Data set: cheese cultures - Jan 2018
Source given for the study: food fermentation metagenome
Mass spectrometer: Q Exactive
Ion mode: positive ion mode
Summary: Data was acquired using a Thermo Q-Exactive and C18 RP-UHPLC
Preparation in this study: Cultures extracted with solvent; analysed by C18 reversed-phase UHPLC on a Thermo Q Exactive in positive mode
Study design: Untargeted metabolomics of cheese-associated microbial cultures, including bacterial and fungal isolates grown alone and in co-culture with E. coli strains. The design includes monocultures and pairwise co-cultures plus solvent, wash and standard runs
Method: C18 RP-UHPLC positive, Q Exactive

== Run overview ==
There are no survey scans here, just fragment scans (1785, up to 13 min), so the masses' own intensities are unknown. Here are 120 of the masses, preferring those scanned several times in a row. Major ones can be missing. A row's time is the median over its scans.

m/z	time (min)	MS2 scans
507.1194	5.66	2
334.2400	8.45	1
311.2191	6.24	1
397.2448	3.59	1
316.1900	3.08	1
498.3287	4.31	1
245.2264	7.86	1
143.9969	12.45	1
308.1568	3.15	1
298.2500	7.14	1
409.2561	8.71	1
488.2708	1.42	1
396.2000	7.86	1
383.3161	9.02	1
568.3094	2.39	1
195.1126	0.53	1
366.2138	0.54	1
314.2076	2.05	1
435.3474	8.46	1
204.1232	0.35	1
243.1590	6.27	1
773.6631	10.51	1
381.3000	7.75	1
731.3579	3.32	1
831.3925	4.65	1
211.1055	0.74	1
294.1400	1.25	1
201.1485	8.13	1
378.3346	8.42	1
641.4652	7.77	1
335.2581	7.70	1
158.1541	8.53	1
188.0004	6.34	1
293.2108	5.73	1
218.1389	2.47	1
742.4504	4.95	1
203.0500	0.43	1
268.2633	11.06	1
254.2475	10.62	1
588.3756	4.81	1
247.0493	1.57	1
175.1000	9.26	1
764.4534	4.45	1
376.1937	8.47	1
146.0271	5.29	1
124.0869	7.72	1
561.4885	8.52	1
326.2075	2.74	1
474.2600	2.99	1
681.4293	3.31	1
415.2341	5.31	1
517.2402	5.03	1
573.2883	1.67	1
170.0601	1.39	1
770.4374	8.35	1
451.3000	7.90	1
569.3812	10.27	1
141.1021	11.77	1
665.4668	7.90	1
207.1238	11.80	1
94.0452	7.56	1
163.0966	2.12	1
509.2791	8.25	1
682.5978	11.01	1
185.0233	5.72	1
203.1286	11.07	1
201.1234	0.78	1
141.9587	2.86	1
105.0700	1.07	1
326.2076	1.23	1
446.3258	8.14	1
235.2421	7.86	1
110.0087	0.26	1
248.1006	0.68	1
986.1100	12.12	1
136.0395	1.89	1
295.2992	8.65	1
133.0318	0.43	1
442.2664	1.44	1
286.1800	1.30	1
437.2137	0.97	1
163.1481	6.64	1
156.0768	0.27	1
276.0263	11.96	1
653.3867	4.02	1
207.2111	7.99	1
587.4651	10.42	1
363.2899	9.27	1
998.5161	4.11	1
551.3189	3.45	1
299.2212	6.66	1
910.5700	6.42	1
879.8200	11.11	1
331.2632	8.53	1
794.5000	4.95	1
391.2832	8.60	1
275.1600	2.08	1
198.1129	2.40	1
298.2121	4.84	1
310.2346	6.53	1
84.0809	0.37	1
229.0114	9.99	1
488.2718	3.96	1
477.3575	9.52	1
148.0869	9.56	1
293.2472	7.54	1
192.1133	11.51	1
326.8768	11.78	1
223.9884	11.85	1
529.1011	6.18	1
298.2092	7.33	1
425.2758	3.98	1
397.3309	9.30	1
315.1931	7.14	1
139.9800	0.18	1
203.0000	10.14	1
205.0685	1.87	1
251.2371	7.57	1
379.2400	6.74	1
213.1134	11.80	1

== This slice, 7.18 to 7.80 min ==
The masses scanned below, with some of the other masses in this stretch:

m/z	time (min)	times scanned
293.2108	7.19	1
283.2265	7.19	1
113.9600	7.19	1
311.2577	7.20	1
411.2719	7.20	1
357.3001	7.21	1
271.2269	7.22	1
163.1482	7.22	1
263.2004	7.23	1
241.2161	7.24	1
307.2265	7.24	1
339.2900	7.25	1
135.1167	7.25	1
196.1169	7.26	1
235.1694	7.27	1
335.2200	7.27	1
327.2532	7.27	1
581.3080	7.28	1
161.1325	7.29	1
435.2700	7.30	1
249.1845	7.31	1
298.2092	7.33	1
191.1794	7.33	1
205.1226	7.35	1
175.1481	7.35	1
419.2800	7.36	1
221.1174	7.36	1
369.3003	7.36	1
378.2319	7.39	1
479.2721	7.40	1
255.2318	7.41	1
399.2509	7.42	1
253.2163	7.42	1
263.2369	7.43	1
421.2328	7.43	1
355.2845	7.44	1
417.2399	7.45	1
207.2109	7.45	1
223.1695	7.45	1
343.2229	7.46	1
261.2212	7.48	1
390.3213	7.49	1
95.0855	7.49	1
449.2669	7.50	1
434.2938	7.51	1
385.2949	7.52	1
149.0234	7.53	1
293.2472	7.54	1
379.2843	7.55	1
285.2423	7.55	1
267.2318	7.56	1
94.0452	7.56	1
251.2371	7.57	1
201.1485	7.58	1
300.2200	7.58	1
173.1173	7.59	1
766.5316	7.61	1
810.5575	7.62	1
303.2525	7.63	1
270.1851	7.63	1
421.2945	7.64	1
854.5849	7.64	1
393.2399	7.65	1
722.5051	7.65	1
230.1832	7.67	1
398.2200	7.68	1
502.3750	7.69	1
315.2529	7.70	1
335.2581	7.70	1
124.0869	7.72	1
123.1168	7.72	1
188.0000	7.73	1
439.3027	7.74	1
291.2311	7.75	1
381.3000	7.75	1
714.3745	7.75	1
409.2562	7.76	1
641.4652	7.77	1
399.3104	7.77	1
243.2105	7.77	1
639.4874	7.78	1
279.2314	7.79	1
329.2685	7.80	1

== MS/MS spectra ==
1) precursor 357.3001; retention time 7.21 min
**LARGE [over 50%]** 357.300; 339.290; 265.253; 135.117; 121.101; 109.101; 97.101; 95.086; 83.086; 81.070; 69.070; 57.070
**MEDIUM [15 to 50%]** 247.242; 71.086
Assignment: [M+H]+ of MG 18:1, C21H40O4.
Peak formulas, by exact mass:
- 57.070 = C4H9+
- 69.070 = C5H9+
- 71.086 = C5H11+
- 81.070 = C6H9+
- 83.086 = C6H11+
- 95.086 = C7H11+
- 97.101 = C7H13+
- 109.101 = C8H13+
- 121.101 = C9H13+
- 135.117 = C10H15+
- 247.242 = C18H31+
- 265.253 = C18H33O+ loss of C3H8O3
- 339.290 = C21H39O3+ loss of H2O
- 357.300 = precursor

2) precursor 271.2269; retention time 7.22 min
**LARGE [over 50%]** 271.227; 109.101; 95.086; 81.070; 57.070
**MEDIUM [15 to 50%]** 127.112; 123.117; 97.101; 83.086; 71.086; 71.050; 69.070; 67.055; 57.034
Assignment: The ion is C16H31O3+. Likely class: Fatty Acyls.
Peak formulas, by exact mass:
- 57.034 = C3H5O+
- 57.070 = C4H9+
- 67.055 = C5H7+
- 69.070 = C5H9+
- 71.050 = C4H7O+
- 71.086 = C5H11+
- 81.070 = C6H9+ loss of C10H22O3
- 83.086 = C6H11+ loss of C10H20O3
- 95.086 = C7H11+ loss of C9H20O3
- 97.101 = C7H13+ loss of C9H18O3
- 109.101 = C8H13+ loss of C8H18O3
- 123.117 = C9H15+ loss of C7H16O3
- 127.112 = C8H15O+ loss of C8H16O2
- 271.227 = precursor

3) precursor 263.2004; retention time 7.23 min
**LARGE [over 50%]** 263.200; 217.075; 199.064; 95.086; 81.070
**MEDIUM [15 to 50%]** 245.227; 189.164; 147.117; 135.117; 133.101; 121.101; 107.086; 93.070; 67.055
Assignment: Small ions: 147.117 C11H15+, 135.117 C10H15+, 133.101 C10H13+, 121.101 C9H13+, 107.086 C8H11+, 95.086 C7H11+, 93.070 C7H9+, 81.070 C6H9+, 67.055 C5H7+. No formula scored well. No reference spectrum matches.

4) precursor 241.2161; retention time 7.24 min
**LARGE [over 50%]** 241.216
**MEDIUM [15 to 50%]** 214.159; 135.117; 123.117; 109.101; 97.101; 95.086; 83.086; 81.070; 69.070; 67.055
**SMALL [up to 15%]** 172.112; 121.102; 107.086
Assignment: The ion is C15H29O2+.
Peak formulas, by exact mass:
- 67.055 = C5H7+ loss of C10H22O2
- 69.070 = C5H9+ loss of C10H20O2
- 81.070 = C6H9+ loss of C9H20O2
- 83.086 = C6H11+ loss of C9H18O2
- 95.086 = C7H11+ loss of C8H18O2
- 97.101 = C7H13+ loss of C8H16O2
- 107.086 = C8H11+
- 109.101 = C8H13+ loss of C7H16O2
- 121.102 = C9H13+
- 123.117 = C9H15+ loss of C6H14O2
- 241.216 = precursor

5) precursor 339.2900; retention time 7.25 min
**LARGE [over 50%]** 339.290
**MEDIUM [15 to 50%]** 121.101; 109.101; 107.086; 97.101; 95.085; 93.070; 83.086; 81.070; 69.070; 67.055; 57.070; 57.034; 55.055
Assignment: Comes out with scan 1, and the two masses fit one molecule, C21H40O4, as [M+H]+ there and [M+H-H2O]+ here. That would make the ion C21H39O3+.
Peak formulas, by exact mass:
- 55.055 = C4H7+
- 57.034 = C3H5O+
- 57.070 = C4H9+
- 67.055 = C5H7+
- 69.070 = C5H9+
- 81.070 = C6H9+
- 83.086 = C6H11+
- 93.070 = C7H9+
- 95.085 = C7H11+
- 97.101 = C7H13+
- 107.086 = C8H11+
- 109.101 = C8H13+
- 121.101 = C9H13+
- 339.290 = precursor

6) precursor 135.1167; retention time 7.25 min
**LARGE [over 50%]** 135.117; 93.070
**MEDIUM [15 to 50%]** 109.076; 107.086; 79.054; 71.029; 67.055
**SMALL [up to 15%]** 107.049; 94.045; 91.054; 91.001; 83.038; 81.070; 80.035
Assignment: The ion is C10H15+.
Peak formulas, by exact mass:
- 67.055 = C5H7+ loss of C5H8
- 79.054 = C6H7+ loss of C4H8
- 81.070 = C6H9+ loss of C4H6
- 91.054 = C7H7+ loss of C3H8
- 93.070 = C7H9+ loss of C3H6
- 107.086 = C8H11+ loss of C2H4
- 135.117 = precursor

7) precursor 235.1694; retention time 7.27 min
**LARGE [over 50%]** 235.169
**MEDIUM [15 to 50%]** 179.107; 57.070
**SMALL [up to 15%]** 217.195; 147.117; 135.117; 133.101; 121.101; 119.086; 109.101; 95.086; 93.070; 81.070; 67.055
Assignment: Ion C15H23O2+, likely [M+H]+ of C15H22O2; structure open.
Chance of each structure for C15H22O2 [M+H]+:
- 3,5-Ditert-butyl-4-hydroxybenzaldehyde, CC(C)(C)c1cc(C=O)cc(C(C)(C)C)c1O, p=22%
- 3,5-Di-tert-butylsalicylaldehyde, CC(C)(C)c1cc(C=O)c(O)c(C(C)(C)C)c1, p=13%
- 3,5-Di-tert-butylbenzoic acid, CC(C)(C)c1cc(C(=O)O)cc(C(C)(C)C)c1, p=4%
- none of these, p=61%
Peak formulas, by exact mass:
- 57.070 = C4H9+ loss of C11H14O2
- 67.055 = C5H7+ loss of C10H16O2
- 81.070 = C6H9+ loss of C9H14O2
- 93.070 = C7H9+ loss of C8H14O2
- 95.086 = C7H11+ loss of C8H12O2
- 109.101 = C8H13+ loss of C7H10O2
- 119.086 = C9H11+ loss of C6H12O2
- 121.101 = C9H13+ loss of C6H10O2
- 133.101 = C10H13+ loss of C5H10O2
- 135.117 = C10H15+ loss of C5H8O2
- 147.117 = C11H15+ loss of C4H8O2
- 179.107 = C11H15O2+ loss of C4H8
- 235.169 = precursor

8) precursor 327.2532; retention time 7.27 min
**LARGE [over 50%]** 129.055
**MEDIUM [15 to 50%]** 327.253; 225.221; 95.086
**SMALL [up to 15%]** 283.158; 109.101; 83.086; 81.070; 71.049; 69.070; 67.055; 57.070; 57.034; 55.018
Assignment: The ion is C19H35O4+. This scan alone may not settle the call.
Peak formulas, by exact mass:
- 55.018 = C3H3O+
- 57.034 = C3H5O+
- 57.070 = C4H9+
- 67.055 = C5H7+
- 69.070 = C5H9+
- 71.049 = C4H7O+
- 81.070 = C6H9+
- 83.086 = C6H11+
- 95.086 = C7H11+
- 109.101 = C8H13+
- 129.055 = C6H9O3+ loss of C13H26O
- 225.221 = C15H29O+ loss of C4H6O3
- 327.253 = precursor

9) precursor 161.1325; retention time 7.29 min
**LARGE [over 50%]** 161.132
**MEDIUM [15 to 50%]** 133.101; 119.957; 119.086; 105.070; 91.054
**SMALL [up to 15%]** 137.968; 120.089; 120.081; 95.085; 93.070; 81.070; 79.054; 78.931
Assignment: Neutral losses: C2H4 to 133.101, C3H6 to 119.086, C4H8 to 105.070, C5H8 to 93.070. Ranked ion formulas (unconfirmed): C12H17+, score 0.60. Under C12H17+: fragment formulas: 133.101 C10H13+, 119.086 C9H11+, 105.070 C8H9+, 95.085 C7H11+, 93.070 C7H9+, 91.054 C7H7+, 81.070 C6H9+, 79.054 C6H7+. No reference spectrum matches.

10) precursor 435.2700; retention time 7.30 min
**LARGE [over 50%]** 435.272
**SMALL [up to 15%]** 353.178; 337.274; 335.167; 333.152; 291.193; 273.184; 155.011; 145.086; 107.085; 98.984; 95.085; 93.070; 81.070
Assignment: Small ions: 145.086 C7H13O3+, 107.085 C8H11+, 95.085 C7H11+, 93.070 C7H9+, 81.070 C6H9+. No formula scored well. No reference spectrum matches.

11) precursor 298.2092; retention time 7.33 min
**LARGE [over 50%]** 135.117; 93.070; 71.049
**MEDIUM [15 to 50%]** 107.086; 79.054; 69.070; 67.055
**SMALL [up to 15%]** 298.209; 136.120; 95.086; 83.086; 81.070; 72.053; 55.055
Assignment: Small ions: 95.086 C7H11+, 93.070 C7H9+, 83.086 C6H11+, 81.070 C6H9+, 79.054 C6H7+, 71.049 C4H7O+, 69.070 C5H9+, 67.055 C5H7+, 55.055 C4H7+. No formula scored well. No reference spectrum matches.

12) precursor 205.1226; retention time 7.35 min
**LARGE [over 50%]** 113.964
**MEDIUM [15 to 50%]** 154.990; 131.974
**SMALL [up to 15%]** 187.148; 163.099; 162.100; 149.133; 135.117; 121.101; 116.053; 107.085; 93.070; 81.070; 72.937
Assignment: Reads as inorganic or metal-containing ion.

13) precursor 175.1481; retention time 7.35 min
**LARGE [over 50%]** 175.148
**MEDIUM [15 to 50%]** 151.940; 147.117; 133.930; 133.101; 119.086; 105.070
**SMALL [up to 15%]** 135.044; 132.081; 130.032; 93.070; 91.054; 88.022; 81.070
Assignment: The ion is C13H19+.
Peak formulas, by exact mass:
- 81.070 = C6H9+ loss of C7H10
- 91.054 = C7H7+ loss of C6H12
- 93.070 = C7H9+ loss of C6H10
- 105.070 = C8H9+ loss of C5H10
- 119.086 = C9H11+ loss of C4H8
- 133.101 = C10H13+ loss of C3H6
- 147.117 = C11H15+ loss of C2H4
- 175.148 = precursor

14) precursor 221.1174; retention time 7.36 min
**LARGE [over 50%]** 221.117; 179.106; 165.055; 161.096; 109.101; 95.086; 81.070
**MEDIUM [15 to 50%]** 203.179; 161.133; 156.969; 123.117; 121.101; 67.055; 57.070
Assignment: The ion is C13H17O3+.
Peak formulas, by exact mass:
- 57.070 = C4H9+ loss of C9H8O3
- 67.055 = C5H7+ loss of C8H10O3
- 81.070 = C6H9+ loss of C7H8O3
- 95.086 = C7H11+ loss of C6H6O3
- 109.101 = C8H13+ loss of C5H4O3
- 121.101 = C9H13+ loss of C4H4O3
- 123.117 = C9H15+ loss of C4H2O3
- 161.096 = C11H13O+ loss of C2H4O2
- 165.055 = C9H9O3+ loss of C4H8
- 179.106 = C11H15O2+ loss of C2H2O
- 221.117 = precursor

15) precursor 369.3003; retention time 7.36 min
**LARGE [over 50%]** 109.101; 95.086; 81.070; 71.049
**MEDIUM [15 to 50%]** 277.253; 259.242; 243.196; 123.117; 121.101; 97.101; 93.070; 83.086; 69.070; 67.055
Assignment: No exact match. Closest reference: MG 18:1 ([M+H]+ 357.2999), shifted by +12.0000 (+C). Ion C22H41O4+, neutral C22H40O4. The scaffold is a hypothesis.
Peak formulas, by exact mass:
- 67.055 = C5H7+
- 69.070 = C5H9+
- 71.049 = C4H7O+
- 81.070 = C6H9+
- 83.086 = C6H11+
- 93.070 = C7H9+
- 95.086 = C7H11+
- 97.101 = C7H13+
- 109.101 = C8H13+
- 121.101 = C9H13+
- 123.117 = C9H15+
- 259.242 = C19H31+
- 277.253 = C19H33O+ loss of C3H8O3

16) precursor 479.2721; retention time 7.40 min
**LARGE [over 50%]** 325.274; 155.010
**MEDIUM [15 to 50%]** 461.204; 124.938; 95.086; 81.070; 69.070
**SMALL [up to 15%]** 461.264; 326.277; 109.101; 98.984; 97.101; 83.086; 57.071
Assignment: Small ions: 109.101 C8H13+, 97.101 C7H13+, 95.086 C7H11+, 83.086 C6H11+, 81.070 C6H9+, 69.070 C5H9+, 57.071 C4H9+. No formula scored well. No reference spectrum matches.

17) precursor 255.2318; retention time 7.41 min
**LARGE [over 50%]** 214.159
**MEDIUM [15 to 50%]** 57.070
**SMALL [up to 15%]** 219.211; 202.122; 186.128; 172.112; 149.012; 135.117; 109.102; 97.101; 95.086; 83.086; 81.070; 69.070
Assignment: The ion is C16H31O2+. Some main peaks are unassigned, so the spectrum may be mixed.

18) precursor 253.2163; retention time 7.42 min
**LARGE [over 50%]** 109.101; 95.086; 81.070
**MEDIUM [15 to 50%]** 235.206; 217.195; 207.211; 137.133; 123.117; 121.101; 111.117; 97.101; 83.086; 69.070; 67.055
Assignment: The ion is C16H29O2+.
Peak formulas, by exact mass:
- 67.055 = C5H7+ loss of C11H22O2
- 69.070 = C5H9+ loss of C11H20O2
- 81.070 = C6H9+ loss of C10H20O2
- 83.086 = C6H11+ loss of C10H18O2
- 95.086 = C7H11+ loss of C9H18O2
- 97.101 = C7H13+ loss of C9H16O2
- 109.101 = C8H13+ loss of C8H16O2
- 111.117 = C8H15+ loss of C8H14O2
- 121.101 = C9H13+ loss of C7H16O2
- 123.117 = C9H15+ loss of C7H14O2
- 137.133 = C10H17+ loss of C6H12O2
- 207.211 = C15H27+ loss of CH2O2
- 217.195 = C16H25+ loss of 2 H2O
- 235.206 = C16H27O+ loss of H2O

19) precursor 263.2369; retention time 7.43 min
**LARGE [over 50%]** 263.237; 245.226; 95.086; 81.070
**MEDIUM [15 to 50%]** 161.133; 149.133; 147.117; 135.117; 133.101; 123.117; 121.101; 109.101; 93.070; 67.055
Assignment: The ion is C18H31O+.
Peak formulas, by exact mass:
- 67.055 = C5H7+ loss of C13H24O
- 81.070 = C6H9+ loss of C12H22O
- 93.070 = C7H9+ loss of C11H22O
- 95.086 = C7H11+ loss of C11H20O
- 109.101 = C8H13+ loss of C10H18O
- 121.101 = C9H13+ loss of C9H18O
- 123.117 = C9H15+ loss of C9H16O
- 133.101 = C10H13+ loss of C8H18O
- 135.117 = C10H15+ loss of C8H16O
- 147.117 = C11H15+ loss of C7H16O
- 149.133 = C11H17+ loss of C7H14O
- 161.133 = C12H17+ loss of C6H14O
- 245.226 = C18H29+ loss of H2O
- 263.237 = precursor

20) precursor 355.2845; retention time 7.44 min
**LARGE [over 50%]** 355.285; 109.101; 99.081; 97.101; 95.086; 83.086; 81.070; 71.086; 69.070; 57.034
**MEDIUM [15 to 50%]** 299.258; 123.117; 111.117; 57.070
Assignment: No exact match. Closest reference: MG 16:1 ([M+H-H2O]+ 311.2581), shifted by +44.0262 (+C2H4O). That gives C21H39O4+. The scaffold is a hypothesis.
Peak formulas, by exact mass:
- 57.034 = C3H5O+
- 57.070 = C4H9+
- 69.070 = C5H9+
- 71.086 = C5H11+
- 81.070 = C6H9+
- 83.086 = C6H11+
- 95.086 = C7H11+
- 97.101 = C7H13+
- 99.081 = C6H11O+
- 109.101 = C8H13+
- 111.117 = C8H15+
- 123.117 = C9H15+
- 355.285 = precursor

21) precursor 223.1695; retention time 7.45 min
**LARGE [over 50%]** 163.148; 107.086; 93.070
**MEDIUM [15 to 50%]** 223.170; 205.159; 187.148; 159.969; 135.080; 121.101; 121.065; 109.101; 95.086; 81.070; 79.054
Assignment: The ion is C14H23O2+.
Peak formulas, by exact mass:
- 79.054 = C6H7+ loss of C8H16O2
- 81.070 = C6H9+ loss of C8H14O2
- 93.070 = C7H9+ loss of C7H14O2
- 95.086 = C7H11+ loss of C7H12O2
- 107.086 = C8H11+ loss of C6H12O2
- 109.101 = C8H13+ loss of C6H10O2
- 121.065 = C8H9O+ loss of C6H14O
- 121.101 = C9H13+ loss of C5H10O2
- 135.080 = C9H11O+ loss of C5H12O
- 163.148 = C12H19+ loss of C2H4O2
- 187.148 = C14H19+ loss of 2 H2O
- 205.159 = C14H21O+ loss of H2O
- 223.170 = precursor

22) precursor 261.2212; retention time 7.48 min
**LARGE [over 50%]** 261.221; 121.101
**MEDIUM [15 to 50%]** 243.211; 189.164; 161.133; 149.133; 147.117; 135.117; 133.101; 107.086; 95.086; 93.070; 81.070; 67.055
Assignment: The ion is C18H29O+.
Peak formulas, by exact mass:
- 67.055 = C5H7+ loss of C13H22O
- 81.070 = C6H9+ loss of C12H20O
- 93.070 = C7H9+ loss of C11H20O
- 95.086 = C7H11+ loss of C11H18O
- 107.086 = C8H11+ loss of C10H18O
- 121.101 = C9H13+ loss of C9H16O
- 133.101 = C10H13+ loss of C8H16O
- 135.117 = C10H15+ loss of C8H14O
- 147.117 = C11H15+ loss of C7H14O
- 149.133 = C11H17+ loss of C7H12O
- 161.133 = C12H17+ loss of C6H12O
- 189.164 = C14H21+ loss of C4H8O
- 243.211 = C18H27+ loss of H2O
- 261.221 = precursor

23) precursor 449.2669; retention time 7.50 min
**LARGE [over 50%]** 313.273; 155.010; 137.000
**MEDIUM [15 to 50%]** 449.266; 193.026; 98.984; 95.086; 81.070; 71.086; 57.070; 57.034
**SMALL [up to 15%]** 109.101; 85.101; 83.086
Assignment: Small ions: 109.101 C8H13+, 95.086 C7H11+, 85.101 C6H13+, 83.086 C6H11+, 81.070 C6H9+, 71.086 C5H11+, 57.070 C4H9+, 57.034 C3H5O+. Ranked ion formulas (unconfirmed): C22H42O7P+, score 0.32. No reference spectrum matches.

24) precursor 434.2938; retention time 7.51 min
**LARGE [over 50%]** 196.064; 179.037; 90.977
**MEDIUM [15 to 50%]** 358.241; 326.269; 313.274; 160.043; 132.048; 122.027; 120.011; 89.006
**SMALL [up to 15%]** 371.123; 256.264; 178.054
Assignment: Ion C22H44NO5S+, likely [M+H]+ of C22H43NO5S; structure open.
Chance of each structure for C22H43NO5S [M+H]+:
- CCCCCCCCCCCCCCCC(=O)NC(CSCC(O)CO)C(=O)O, p=50%
- CCCCCCCCCCCCCCCC(=O)NC(CSC(CO)CO)C(=O)O, p=9%
- none of these, p=41%
Peak formulas, by exact mass:
- 89.006 = C3H5OS+
- 120.011 = C3H6NO2S+
- 122.027 = C3H8NO2S+
- 132.048 = C5H10NOS+
- 160.043 = C6H10NO2S+
- 178.054 = C6H12NO3S+
- 179.037 = C6H11O4S+
- 196.064 = C6H14NO4S+
- 256.264 = C16H34NO+ loss of C6H10O4S
- 313.274 = C19H37O3+ loss of C3H7NO2S
- 326.269 = C19H36NO3+ loss of C3H8O2S
- 358.241 = C19H36NO3S+ loss of C3H8O2

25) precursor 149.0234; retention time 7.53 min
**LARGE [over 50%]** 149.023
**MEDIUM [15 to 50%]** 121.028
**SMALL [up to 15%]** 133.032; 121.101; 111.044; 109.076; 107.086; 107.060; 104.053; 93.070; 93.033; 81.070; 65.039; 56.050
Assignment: The ion is C8H5O3+.
Peak formulas, by exact mass:
- 65.039 = C5H5+ loss of C3O3
- 93.033 = C6H5O+ loss of C2O2
- 121.028 = C7H5O2+ loss of CO
- 149.023 = precursor

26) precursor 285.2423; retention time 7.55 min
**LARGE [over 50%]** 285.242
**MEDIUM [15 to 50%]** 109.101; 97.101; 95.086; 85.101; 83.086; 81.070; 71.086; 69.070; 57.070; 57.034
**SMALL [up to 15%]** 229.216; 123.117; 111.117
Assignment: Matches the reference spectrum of MG 14:0: C17H34O4, ion [M+H-H2O]+.
Peak formulas, by exact mass:
- 57.034 = C3H5O+
- 57.070 = C4H9+
- 69.070 = C5H9+
- 71.086 = C5H11+
- 81.070 = C6H9+
- 83.086 = C6H11+
- 85.101 = C6H13+
- 95.086 = C7H11+ loss of C10H22O3
- 97.101 = C7H13+ loss of C10H20O3
- 109.101 = C8H13+ loss of C9H20O3
- 111.117 = C8H15+ loss of C9H18O3
- 123.117 = C9H15+ loss of C8H18O3
- 229.216 = C14H29O2+ loss of C3H4O
- 285.242 = precursor

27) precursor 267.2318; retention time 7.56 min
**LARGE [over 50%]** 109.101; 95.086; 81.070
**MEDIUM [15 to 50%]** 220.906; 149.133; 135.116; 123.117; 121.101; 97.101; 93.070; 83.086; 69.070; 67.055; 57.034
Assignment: The ion is C17H31O2+.
Peak formulas, by exact mass:
- 57.034 = C3H5O+
- 67.055 = C5H7+
- 69.070 = C5H9+ loss of C12H22O2
- 81.070 = C6H9+ loss of C11H22O2
- 83.086 = C6H11+ loss of C11H20O2
- 93.070 = C7H9+ loss of C10H22O2
- 95.086 = C7H11+ loss of C10H20O2
- 97.101 = C7H13+ loss of C10H18O2
- 109.101 = C8H13+ loss of C9H18O2
- 121.101 = C9H13+ loss of C8H18O2
- 123.117 = C9H15+ loss of C8H16O2
- 135.116 = C10H15+ loss of C7H16O2
- 149.133 = C11H17+ loss of C6H14O2

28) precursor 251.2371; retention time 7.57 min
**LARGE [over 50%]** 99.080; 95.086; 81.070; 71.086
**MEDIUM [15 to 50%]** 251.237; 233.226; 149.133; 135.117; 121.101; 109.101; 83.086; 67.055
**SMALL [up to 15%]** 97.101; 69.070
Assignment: The ion is C17H31O+.
Peak formulas, by exact mass:
- 67.055 = C5H7+ loss of C12H24O
- 69.070 = C5H9+ loss of C12H22O
- 71.086 = C5H11+ loss of C12H20O
- 81.070 = C6H9+ loss of C11H22O
- 83.086 = C6H11+ loss of C11H20O
- 95.086 = C7H11+ loss of C10H20O
- 97.101 = C7H13+ loss of C10H18O
- 99.080 = C6H11O+ loss of C11H20
- 109.101 = C8H13+ loss of C9H18O
- 121.101 = C9H13+ loss of C8H18O
- 135.117 = C10H15+ loss of C7H16O
- 149.133 = C11H17+ loss of C6H14O
- 233.226 = C17H29+ loss of H2O
- 251.237 = precursor

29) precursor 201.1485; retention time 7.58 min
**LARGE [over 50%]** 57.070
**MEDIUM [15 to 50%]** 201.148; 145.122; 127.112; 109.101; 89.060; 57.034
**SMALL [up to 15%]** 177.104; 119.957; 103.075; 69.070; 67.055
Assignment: The ion is C11H21O3+.
Peak formulas, by exact mass:
- 57.034 = C3H5O+ loss of C8H16O2
- 57.070 = C4H9+ loss of C7H12O3
- 67.055 = C5H7+ loss of C6H14O3
- 103.075 = C5H11O2+ loss of C6H10O
- 109.101 = C8H13+ loss of C3H8O3
- 127.112 = C8H15O+ loss of C3H6O2
- 145.122 = C8H17O2+ loss of C3H4O
- 201.148 = precursor

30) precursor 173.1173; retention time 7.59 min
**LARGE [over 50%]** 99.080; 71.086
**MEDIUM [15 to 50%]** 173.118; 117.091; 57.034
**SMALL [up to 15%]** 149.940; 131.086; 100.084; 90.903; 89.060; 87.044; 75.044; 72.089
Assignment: The ion is C9H17O3+.
Chance of each structure:
- [(2R)-2,3-dihydroxypropyl] hexanoate, CCCCCC(=O)OCC(O)CO as [M+H-H2O]+, p=28%
- oxiran-2-ylmethyl hexanoate, CCCCCC(=O)OCC1CO1 as [M+H]+, p=7%
- none of these, p=65%
Peak formulas, by exact mass:
- 57.034 = C3H5O+ loss of C6H12O2
- 71.086 = C5H11+ loss of C4H6O3
- 75.044 = C3H7O2+ loss of C6H10O
- 89.060 = C4H9O2+ loss of C5H8O
- 99.080 = C6H11O+ loss of C3H6O2
- 117.091 = C6H13O2+ loss of C3H4O
- 173.118 = precursor

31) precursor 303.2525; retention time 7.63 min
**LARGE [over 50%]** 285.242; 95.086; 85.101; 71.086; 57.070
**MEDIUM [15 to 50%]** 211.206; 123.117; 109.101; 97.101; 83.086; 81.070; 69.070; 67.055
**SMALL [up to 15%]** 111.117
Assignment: Appears at about the same time as scan 26, and together they fit one molecule, C17H34O4, as [M+H-H2O]+ there and [M+H]+ here. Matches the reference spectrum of MG 14:0: C17H34O4, ion [M+H]+.
Peak formulas, by exact mass:
- 57.070 = C4H9+
- 67.055 = C5H7+
- 69.070 = C5H9+
- 71.086 = C5H11+
- 81.070 = C6H9+
- 83.086 = C6H11+
- 85.101 = C6H13+
- 95.086 = C7H11+
- 97.101 = C7H13+
- 109.101 = C8H13+
- 111.117 = C8H15+ loss of C9H20O4
- 123.117 = C9H15+
- 211.206 = C14H27O+ loss of C3H8O3
- 285.242 = C17H33O3+ loss of H2O

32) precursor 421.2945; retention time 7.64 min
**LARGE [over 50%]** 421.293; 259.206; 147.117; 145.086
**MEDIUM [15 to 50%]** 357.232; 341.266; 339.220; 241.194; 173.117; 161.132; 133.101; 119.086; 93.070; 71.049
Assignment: The ion is C25H41O5+.
Peak formulas, by exact mass:
- 71.049 = C4H7O+
- 93.070 = C7H9+
- 119.086 = C9H11+
- 133.101 = C10H13+
- 145.086 = C7H13O3+
- 147.117 = C11H15+
- 161.132 = C12H17+
- 173.117 = C9H17O3+
- 241.194 = C18H25+ loss of C7H16O5
- 259.206 = C18H27O+ loss of C7H14O4
- 421.293 = precursor

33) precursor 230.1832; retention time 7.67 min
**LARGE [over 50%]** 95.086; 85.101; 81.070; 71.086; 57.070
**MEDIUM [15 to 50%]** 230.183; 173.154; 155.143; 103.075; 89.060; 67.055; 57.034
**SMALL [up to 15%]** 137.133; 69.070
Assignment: Likely the lipid MG 10:0 (C13H26O4, [M+H-H2O]+). The selected precursor is its M+1 isotope peak.

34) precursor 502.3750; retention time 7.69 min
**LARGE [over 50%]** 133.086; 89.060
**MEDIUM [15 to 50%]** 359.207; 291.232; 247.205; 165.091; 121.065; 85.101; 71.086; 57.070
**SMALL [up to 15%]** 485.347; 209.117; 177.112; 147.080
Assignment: Ion C27H52NO7+, likely [M+NH4]+ of C27H48O7; structure open.
Chance of each structure for C27H48O7 [M+NH4]+:
- CCCCCCC(C)(C)c1ccc(OCCOCCOCCOCCOCCOCCO)cc1, p=21%
- CCCCCCCCCc1ccc(OCCOCCOCCOCCOCCOCCO)cc1, p=14%
- none of these, p=65%
Peak formulas, by exact mass:
- 57.070 = C4H9+
- 71.086 = C5H11+
- 85.101 = C6H13+
- 121.065 = C8H9O+
- 147.080 = C10H11O+
- 165.091 = C10H13O2+
- 209.117 = C12H17O3+
- 247.205 = C17H27O+
- 359.207 = C18H31O7+ loss of C9H21N
- 485.347 = C27H49O7+ loss of NH3

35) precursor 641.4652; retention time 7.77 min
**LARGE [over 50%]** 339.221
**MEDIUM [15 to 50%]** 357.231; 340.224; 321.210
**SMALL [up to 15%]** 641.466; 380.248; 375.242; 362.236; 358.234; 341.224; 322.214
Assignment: Ranked ion formulas (unconfirmed): C35H66N2O6P+, score 0.10. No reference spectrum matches.

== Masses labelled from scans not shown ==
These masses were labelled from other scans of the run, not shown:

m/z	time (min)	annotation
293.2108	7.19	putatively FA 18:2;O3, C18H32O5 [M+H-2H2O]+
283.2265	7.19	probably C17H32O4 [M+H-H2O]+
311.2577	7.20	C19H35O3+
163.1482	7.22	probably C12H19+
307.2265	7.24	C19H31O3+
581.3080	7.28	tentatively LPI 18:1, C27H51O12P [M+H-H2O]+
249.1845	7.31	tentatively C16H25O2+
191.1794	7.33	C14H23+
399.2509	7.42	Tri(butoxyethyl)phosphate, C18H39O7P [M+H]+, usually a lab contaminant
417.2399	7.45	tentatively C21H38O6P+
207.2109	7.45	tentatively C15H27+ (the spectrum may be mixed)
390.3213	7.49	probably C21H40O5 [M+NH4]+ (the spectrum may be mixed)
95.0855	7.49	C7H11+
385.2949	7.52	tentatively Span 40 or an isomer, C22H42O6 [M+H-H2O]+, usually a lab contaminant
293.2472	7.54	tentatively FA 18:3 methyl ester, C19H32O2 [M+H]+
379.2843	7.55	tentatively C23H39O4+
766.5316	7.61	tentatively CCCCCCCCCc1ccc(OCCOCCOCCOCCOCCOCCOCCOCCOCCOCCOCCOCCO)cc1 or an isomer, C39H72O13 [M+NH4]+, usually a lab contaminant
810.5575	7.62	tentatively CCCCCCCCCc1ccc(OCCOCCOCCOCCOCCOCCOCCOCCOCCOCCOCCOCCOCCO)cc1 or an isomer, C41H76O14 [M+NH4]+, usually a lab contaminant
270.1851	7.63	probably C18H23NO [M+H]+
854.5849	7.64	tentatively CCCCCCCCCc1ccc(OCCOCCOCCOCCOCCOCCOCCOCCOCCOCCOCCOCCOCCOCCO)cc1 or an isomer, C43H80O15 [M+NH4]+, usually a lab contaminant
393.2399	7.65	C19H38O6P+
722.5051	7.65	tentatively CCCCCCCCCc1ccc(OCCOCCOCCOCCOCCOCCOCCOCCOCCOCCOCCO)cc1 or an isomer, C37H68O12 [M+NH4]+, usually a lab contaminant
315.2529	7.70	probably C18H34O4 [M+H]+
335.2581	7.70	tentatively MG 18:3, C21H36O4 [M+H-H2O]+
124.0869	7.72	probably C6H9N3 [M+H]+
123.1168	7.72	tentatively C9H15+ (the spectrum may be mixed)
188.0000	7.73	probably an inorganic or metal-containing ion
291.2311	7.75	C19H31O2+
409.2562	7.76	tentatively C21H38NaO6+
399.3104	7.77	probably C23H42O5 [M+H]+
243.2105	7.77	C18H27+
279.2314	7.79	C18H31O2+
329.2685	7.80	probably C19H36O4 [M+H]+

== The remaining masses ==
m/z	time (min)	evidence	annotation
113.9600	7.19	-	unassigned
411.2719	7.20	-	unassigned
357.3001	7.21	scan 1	MG 18:1, C21H40O4 [M+H]+
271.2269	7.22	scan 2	C16H31O3+
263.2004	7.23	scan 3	unassigned
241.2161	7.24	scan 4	C15H29O2+
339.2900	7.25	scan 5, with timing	probably [M+H-H2O]+ of the molecule that gives 357.3001 (MG 18:1)
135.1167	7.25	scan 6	C10H15+
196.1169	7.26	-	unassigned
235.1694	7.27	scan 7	probably C15H22O2 [M+H]+
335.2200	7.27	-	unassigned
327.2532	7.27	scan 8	probably C19H35O4+
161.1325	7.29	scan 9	unassigned
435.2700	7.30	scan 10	unassigned
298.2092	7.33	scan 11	unassigned
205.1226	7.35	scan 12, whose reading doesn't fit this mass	unassigned
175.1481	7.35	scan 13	C13H19+
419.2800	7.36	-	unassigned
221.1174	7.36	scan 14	C13H17O3+
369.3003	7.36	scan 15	probably C22H40O4 [M+H]+
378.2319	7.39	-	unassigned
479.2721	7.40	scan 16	unassigned
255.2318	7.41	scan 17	probably C16H31O2+ (the spectrum may be mixed)
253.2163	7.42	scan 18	C16H29O2+
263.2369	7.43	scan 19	C18H31O+
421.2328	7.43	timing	probably [M+Na]+ of the molecule that gives 399.2509 (Tri(butoxyethyl)phosphate), usually a lab contaminant
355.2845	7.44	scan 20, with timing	probably [M+H-H2O]+ of the molecule that gives 390.3213 (C21H40O5)
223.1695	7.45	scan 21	C14H23O2+
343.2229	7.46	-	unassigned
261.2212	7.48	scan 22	C18H29O+
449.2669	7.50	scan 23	unassigned
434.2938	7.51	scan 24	probably C22H43NO5S [M+H]+
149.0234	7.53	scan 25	C8H5O3+
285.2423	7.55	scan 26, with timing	probably [M+H-H2O]+ of the molecule that gives 303.2525 (putatively MG 14:0)
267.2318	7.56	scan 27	C17H31O2+
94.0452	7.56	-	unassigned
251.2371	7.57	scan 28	C17H31O+
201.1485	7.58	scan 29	C11H21O3+
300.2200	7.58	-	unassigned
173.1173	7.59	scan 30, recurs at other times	C9H17O3+ (perhaps background, or a peak's tail)
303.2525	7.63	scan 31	putatively MG 14:0, C17H34O4 [M+H]+
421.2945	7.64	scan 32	C25H41O5+
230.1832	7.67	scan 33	perhaps an isotope peak of C13H25O3+
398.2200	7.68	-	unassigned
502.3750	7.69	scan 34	probably C27H48O7 [M+NH4]+, in a PEG-type series, so probably a contaminant
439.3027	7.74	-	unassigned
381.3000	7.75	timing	probably [M+H-H2O]+ of the molecule that gives 399.3104 (C23H42O5)
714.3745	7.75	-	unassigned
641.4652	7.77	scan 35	unassigned
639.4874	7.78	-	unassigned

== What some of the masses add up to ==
- At 7.21 min, 2 masses probably come from one molecule, MG 18:1 (C21H40O4): 357.3001 [M+H]+ and 339.2900 [M+H-H2O]+.
- At 7.42 min, 2 masses probably come from one molecule, Tri(butoxyethyl)phosphate (C18H39O7P), usually a lab contaminant: 399.2509 [M+H]+ and 421.2328 [M+Na]+.
- At 7.49 min, 2 masses probably come from one molecule, C21H40O5: 390.3213 [M+NH4]+ and 355.2845 [M+H-H2O]+.
- At 7.63 min, 2 masses probably come from one molecule, putatively MG 14:0 (C17H34O4): 303.2525 [M+H]+ and 285.2423 [M+H-H2O]+.
- At 7.77 min, 2 masses probably come from one molecule, C23H42O5: 399.3104 [M+H]+ and 381.3000 [M+H-H2O]+.